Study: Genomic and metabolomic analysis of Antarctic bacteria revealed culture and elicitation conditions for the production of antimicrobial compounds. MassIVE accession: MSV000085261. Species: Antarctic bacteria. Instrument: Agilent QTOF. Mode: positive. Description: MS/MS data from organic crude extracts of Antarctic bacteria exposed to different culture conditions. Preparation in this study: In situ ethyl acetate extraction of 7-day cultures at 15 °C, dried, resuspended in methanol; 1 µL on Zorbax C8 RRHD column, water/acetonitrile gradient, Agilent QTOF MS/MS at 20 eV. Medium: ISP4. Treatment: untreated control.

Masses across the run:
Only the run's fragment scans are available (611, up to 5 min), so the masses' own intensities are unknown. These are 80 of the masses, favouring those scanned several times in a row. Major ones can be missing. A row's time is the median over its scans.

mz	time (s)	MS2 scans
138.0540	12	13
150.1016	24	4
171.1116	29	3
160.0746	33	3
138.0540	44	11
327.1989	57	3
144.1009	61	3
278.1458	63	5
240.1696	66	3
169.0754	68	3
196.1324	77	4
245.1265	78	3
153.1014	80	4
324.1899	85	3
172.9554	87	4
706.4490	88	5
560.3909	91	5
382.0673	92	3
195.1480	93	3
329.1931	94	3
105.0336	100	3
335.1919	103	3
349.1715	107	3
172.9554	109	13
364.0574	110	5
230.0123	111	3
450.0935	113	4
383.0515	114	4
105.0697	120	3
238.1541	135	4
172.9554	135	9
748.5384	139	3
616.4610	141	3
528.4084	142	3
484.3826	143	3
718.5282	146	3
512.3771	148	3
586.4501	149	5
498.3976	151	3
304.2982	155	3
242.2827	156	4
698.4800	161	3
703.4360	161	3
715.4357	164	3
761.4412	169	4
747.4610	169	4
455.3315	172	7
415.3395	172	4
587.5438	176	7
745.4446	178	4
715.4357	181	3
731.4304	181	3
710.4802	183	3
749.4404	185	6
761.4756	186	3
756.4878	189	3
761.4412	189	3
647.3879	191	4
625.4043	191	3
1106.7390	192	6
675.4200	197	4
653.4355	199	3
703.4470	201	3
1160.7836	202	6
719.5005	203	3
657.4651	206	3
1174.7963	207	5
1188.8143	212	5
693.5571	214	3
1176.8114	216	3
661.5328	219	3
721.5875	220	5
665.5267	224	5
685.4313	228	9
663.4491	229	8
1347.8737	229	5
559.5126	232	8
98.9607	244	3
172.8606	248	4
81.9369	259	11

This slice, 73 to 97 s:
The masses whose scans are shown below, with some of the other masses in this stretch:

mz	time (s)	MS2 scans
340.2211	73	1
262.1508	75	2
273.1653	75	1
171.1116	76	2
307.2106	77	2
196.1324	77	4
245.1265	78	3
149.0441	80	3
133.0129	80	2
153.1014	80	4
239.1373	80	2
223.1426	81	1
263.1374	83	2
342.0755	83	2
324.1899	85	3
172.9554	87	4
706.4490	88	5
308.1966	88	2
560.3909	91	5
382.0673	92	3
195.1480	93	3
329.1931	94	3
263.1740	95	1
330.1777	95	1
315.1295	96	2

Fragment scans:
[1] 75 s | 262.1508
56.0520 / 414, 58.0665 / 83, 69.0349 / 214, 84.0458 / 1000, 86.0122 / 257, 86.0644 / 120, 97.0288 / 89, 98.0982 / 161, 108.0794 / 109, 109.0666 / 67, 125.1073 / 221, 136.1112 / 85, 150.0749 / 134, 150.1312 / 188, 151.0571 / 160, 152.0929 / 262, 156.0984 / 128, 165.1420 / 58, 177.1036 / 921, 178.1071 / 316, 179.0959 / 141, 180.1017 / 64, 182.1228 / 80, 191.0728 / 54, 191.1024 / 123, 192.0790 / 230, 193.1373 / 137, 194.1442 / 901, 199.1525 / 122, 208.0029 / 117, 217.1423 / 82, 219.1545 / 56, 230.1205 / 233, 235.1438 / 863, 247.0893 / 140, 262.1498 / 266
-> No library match. Formula: undetermined. Low-mass fragments fit 125.1073 C7H13N2+, 58.0665 C3H8N+.

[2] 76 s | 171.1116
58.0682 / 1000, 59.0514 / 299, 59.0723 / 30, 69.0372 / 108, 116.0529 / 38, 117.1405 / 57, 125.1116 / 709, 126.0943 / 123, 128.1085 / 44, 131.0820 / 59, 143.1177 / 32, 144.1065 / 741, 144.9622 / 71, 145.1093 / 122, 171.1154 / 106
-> Ion formula probably C8H15N2O2+. Another ion of the same compound would help confirm this. Some main peaks are unassigned, so the spectrum may be mixed.

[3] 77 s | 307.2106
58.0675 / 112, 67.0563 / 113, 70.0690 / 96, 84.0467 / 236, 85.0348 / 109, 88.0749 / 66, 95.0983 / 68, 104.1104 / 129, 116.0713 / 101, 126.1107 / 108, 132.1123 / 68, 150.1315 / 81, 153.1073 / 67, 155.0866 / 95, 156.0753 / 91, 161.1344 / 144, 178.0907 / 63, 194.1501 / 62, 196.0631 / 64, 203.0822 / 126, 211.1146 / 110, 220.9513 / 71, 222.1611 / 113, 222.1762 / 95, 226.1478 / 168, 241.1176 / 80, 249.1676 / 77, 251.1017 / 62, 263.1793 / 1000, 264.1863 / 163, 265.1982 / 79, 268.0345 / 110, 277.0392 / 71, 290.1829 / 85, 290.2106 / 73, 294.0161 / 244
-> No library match. Formula: undetermined. Low-mass fragments fit 132.1123 C5H14N3O+, 116.0713 C5H10NO2+, 88.0749 C4H10NO+.

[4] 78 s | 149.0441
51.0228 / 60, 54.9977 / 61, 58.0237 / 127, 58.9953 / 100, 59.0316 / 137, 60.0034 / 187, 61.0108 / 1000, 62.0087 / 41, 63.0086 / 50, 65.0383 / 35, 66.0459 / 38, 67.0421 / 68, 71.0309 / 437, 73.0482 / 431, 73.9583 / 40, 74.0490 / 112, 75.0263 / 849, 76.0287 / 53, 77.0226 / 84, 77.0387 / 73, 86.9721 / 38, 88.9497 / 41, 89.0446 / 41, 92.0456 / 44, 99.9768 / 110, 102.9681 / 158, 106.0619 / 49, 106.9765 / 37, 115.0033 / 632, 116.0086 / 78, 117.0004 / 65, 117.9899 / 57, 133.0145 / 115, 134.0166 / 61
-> Possibly a dimer of the ion at 75.0263. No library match. Formula: undetermined. Low-mass fragments fit 77.0226 C2H5O3+.

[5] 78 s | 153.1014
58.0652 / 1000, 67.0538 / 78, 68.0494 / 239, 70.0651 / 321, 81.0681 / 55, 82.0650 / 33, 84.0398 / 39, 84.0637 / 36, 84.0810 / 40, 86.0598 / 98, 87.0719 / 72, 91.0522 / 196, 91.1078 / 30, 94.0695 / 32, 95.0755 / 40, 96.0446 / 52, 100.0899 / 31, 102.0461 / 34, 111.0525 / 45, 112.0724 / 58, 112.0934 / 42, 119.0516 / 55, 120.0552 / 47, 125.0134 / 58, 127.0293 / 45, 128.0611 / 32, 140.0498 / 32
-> Ion C8H13N2O+, likely [M+H]+ of C8H12N2O; structure open. Estimated probability 0.81.
Peaks:
96.0446: C5H6NO+ loss of C3H7N
86.0598: C4H8NO+ loss of C4H5N
81.0681: C6H9+ loss of C2H4N2O
70.0651: C4H8N+ loss of C4H5NO
68.0494: C4H6N+ loss of C4H7NO
67.0538: C5H7+ loss of C3H6N2O
58.0652: C3H8N+ loss of C5H5NO

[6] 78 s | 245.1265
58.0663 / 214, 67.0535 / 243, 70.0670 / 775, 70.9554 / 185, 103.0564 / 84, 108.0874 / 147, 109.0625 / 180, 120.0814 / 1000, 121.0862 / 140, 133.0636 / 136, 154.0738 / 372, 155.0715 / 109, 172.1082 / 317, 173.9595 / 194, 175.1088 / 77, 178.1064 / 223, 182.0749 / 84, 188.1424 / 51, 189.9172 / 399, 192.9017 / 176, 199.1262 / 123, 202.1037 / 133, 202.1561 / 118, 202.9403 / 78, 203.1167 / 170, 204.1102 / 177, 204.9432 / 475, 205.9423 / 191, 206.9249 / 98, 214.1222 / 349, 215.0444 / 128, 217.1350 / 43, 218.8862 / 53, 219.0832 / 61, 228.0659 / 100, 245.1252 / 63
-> Ion formula probably C14H17N2O2+. Some main peaks are unassigned, so the spectrum may be mixed.

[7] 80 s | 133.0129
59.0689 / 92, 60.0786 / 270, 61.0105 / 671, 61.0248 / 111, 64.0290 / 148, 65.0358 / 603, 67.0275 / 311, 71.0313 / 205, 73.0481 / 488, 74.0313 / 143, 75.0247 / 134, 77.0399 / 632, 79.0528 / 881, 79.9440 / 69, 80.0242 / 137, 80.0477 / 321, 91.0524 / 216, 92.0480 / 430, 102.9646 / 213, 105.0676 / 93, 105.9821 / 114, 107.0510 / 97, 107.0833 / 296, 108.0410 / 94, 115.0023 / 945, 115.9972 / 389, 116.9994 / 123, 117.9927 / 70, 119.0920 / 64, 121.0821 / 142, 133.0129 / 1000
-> Ion formula probably C4H5O5+. Some main peaks are unassigned, so the spectrum may be mixed.

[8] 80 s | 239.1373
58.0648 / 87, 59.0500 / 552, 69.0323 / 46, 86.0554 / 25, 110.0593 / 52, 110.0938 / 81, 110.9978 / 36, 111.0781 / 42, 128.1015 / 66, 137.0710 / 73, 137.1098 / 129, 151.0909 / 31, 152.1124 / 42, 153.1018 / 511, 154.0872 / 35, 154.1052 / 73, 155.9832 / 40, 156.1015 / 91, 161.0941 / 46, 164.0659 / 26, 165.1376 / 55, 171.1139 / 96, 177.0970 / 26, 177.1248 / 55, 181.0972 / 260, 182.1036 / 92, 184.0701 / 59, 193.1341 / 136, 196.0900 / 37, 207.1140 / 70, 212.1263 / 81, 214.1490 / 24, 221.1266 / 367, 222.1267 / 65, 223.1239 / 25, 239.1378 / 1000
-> Ion formula probably C12H19N2O3+. Estimated probability 0.59.
Peaks:
239.1378: C12H19N2O3+ (precursor)
221.1266: C12H17N2O2+ loss of H2O
212.1263: C11H18NO3+ loss of HCN
207.1140: C11H15N2O2+ loss of CH4O
193.1341: C11H17N2O+ loss of CH2O2
181.0972: C9H13N2O2+ loss of C3H6O
171.1139: C8H15N2O2+ loss of C4H4O
165.1376: C10H17N2+ loss of C2H2O3
161.0941: C11H13O+ loss of CH6N2O2
156.1015: C8H14NO2+ loss of C4H5NO
154.0872: C8H12NO2+ loss of C4H7NO
153.1018: C8H13N2O+ loss of C4H6O2
137.0710: C7H9N2O+
110.0593: C6H8NO+
69.0323: C4H5O+
59.0500: C3H7O+
58.0648: C3H8N+

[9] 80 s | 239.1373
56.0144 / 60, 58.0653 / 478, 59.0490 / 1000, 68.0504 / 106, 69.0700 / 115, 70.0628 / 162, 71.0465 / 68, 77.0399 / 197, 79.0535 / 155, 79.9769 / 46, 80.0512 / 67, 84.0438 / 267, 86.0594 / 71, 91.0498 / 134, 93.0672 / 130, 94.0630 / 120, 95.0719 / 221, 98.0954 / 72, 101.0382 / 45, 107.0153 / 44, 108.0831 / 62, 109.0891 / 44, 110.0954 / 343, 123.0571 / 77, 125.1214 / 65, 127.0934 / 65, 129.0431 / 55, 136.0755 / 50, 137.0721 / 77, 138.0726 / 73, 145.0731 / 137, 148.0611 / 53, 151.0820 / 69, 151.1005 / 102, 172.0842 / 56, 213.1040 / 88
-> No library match. Candidate ion formulas, none certain: C12H19N2O3+ 0.37. Losses from the precursor: C5H7NO3 to 110.0954. Low-mass fragments fit 98.0954 C6H12N+, 86.0594 C4H8NO+, 69.0700 C5H9+, 68.0504 C4H6N+, 59.0490 C3H7O+, 58.0653 C3H8N+, 56.0144 C2H2NO+.

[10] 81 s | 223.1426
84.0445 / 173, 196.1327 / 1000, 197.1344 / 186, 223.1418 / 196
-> Ion formula probably C12H19N2O2+. This scan alone may not settle the call. Estimated probability 0.75.
Peaks:
223.1418: C12H19N2O2+ (precursor)
196.1327: C11H18NO2+ loss of HCN
84.0445: C4H6NO+

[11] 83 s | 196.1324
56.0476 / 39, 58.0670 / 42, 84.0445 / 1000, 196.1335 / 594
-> Composition C11H18NO2+; not identified further. Estimated probability 1.00.
Peaks:
196.1335: C11H18NO2+ (precursor)
84.0445: C4H6NO+

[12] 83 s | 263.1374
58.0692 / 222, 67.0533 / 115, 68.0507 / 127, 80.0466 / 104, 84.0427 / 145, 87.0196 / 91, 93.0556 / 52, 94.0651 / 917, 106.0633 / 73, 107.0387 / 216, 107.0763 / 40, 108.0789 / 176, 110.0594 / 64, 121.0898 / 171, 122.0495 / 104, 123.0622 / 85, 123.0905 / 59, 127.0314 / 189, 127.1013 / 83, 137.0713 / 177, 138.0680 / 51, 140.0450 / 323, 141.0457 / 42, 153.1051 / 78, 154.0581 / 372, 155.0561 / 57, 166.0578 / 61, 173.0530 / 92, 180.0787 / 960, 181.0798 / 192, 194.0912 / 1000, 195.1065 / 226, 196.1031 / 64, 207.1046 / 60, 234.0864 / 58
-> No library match. Candidate ion formulas, none certain: C14H19N2O3+ 0.58. Under C14H19N2O3+: assigned product ions: 180.0787 C13H10N+, 137.0713 C7H9N2O+, 123.0905 C7H11N2+, 110.0594 C6H8NO+, 108.0789 C7H10N+, 106.0633 C7H8N+, 94.0651 C6H8N+, 93.0556 C3H9O3+, 87.0196 C2H3N2O2+, 84.0427 C4H6NO+, 68.0507 C4H6N+, 67.0533 C5H7+.

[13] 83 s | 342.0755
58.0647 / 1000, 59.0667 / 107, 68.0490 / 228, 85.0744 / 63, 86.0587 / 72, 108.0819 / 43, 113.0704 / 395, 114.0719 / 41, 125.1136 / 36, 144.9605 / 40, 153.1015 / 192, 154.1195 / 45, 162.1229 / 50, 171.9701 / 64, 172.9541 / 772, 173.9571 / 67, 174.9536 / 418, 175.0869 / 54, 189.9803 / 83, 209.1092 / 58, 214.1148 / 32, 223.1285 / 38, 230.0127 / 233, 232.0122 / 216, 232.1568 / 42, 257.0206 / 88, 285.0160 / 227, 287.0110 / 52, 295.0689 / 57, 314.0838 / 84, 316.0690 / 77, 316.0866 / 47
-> Ion formula probably C15H18Cl2N3O2+. Estimated probability 0.57.
Peaks:
314.0838: C14H18Cl2N3O+ loss of CO
285.0160: C12H11Cl2N2O2+ loss of C3H7N
230.0127: C10H10Cl2NO+
209.1092: C13H18Cl+
189.9803: C7H6Cl2NO+
172.9541: C7H3Cl2O+
171.9701: C7H4Cl2N+
153.1015: C8H13N2O+
113.0704: C5H9N2O+
108.0819: C7H10N+
86.0587: C4H8NO+
85.0744: C4H9N2+
68.0490: C4H6N+
58.0647: C3H8N+

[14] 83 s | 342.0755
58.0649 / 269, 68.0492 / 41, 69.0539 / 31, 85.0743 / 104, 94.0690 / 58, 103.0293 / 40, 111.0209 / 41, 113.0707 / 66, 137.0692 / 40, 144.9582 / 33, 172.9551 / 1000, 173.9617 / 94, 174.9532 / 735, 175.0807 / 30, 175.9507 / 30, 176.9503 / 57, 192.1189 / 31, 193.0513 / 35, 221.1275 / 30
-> Ion C15H18Cl2N3O2+, likely [M+H]+ of C15H17Cl2N3O2; structure open. Estimated probability 0.93.
Peaks:
176.9503: C6H3Cl2O2+
173.9617: C5H2Cl2N3+
172.9551: C7H3Cl2O+
113.0707: C5H9N2O+
85.0743: C4H9N2+
68.0492: C4H6N+
58.0649: C3H8N+

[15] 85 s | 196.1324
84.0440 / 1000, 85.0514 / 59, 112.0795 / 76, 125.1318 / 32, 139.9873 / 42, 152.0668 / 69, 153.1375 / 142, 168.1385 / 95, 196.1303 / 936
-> Composition C11H18NO2+; not identified further. Estimated probability 1.00.
Peaks:
196.1303: C11H18NO2+ (precursor)
168.1385: C10H18NO+ loss of CO
84.0440: C4H6NO+

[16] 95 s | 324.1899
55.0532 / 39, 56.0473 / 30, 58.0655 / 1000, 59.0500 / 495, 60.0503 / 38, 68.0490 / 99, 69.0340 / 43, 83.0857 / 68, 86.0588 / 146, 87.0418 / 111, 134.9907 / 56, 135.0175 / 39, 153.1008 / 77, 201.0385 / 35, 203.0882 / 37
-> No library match. Candidate ion formulas, none certain: C16H26N3O4+ 0.32. Low-mass fragments fit 86.0588 C4H8NO+, 83.0857 C6H11+, 59.0500 C3H7O+, 58.0655 C3H8N+.

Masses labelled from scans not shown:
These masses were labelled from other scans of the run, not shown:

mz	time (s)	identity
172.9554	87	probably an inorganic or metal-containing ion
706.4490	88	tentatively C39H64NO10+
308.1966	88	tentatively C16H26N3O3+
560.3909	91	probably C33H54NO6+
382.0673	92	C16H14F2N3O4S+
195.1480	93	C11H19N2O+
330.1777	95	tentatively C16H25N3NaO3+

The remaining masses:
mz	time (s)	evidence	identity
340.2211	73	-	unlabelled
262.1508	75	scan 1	unlabelled
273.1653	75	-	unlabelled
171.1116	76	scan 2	tentatively C8H15N2O2+ (the spectrum may be mixed)
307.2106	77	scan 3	unlabelled
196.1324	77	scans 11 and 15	C11H18NO2+
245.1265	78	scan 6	tentatively C14H17N2O2+ (the spectrum may be mixed)
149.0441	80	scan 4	unlabelled
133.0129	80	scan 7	tentatively C4H5O5+ (the spectrum may be mixed)
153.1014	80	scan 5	probably C8H12N2O [M+H]+
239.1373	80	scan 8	tentatively C12H19N2O3+
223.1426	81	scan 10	tentatively C12H19N2O2+
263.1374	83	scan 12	unlabelled
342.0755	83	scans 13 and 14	probably C15H17Cl2N3O2 [M+H]+
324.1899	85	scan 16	unlabelled
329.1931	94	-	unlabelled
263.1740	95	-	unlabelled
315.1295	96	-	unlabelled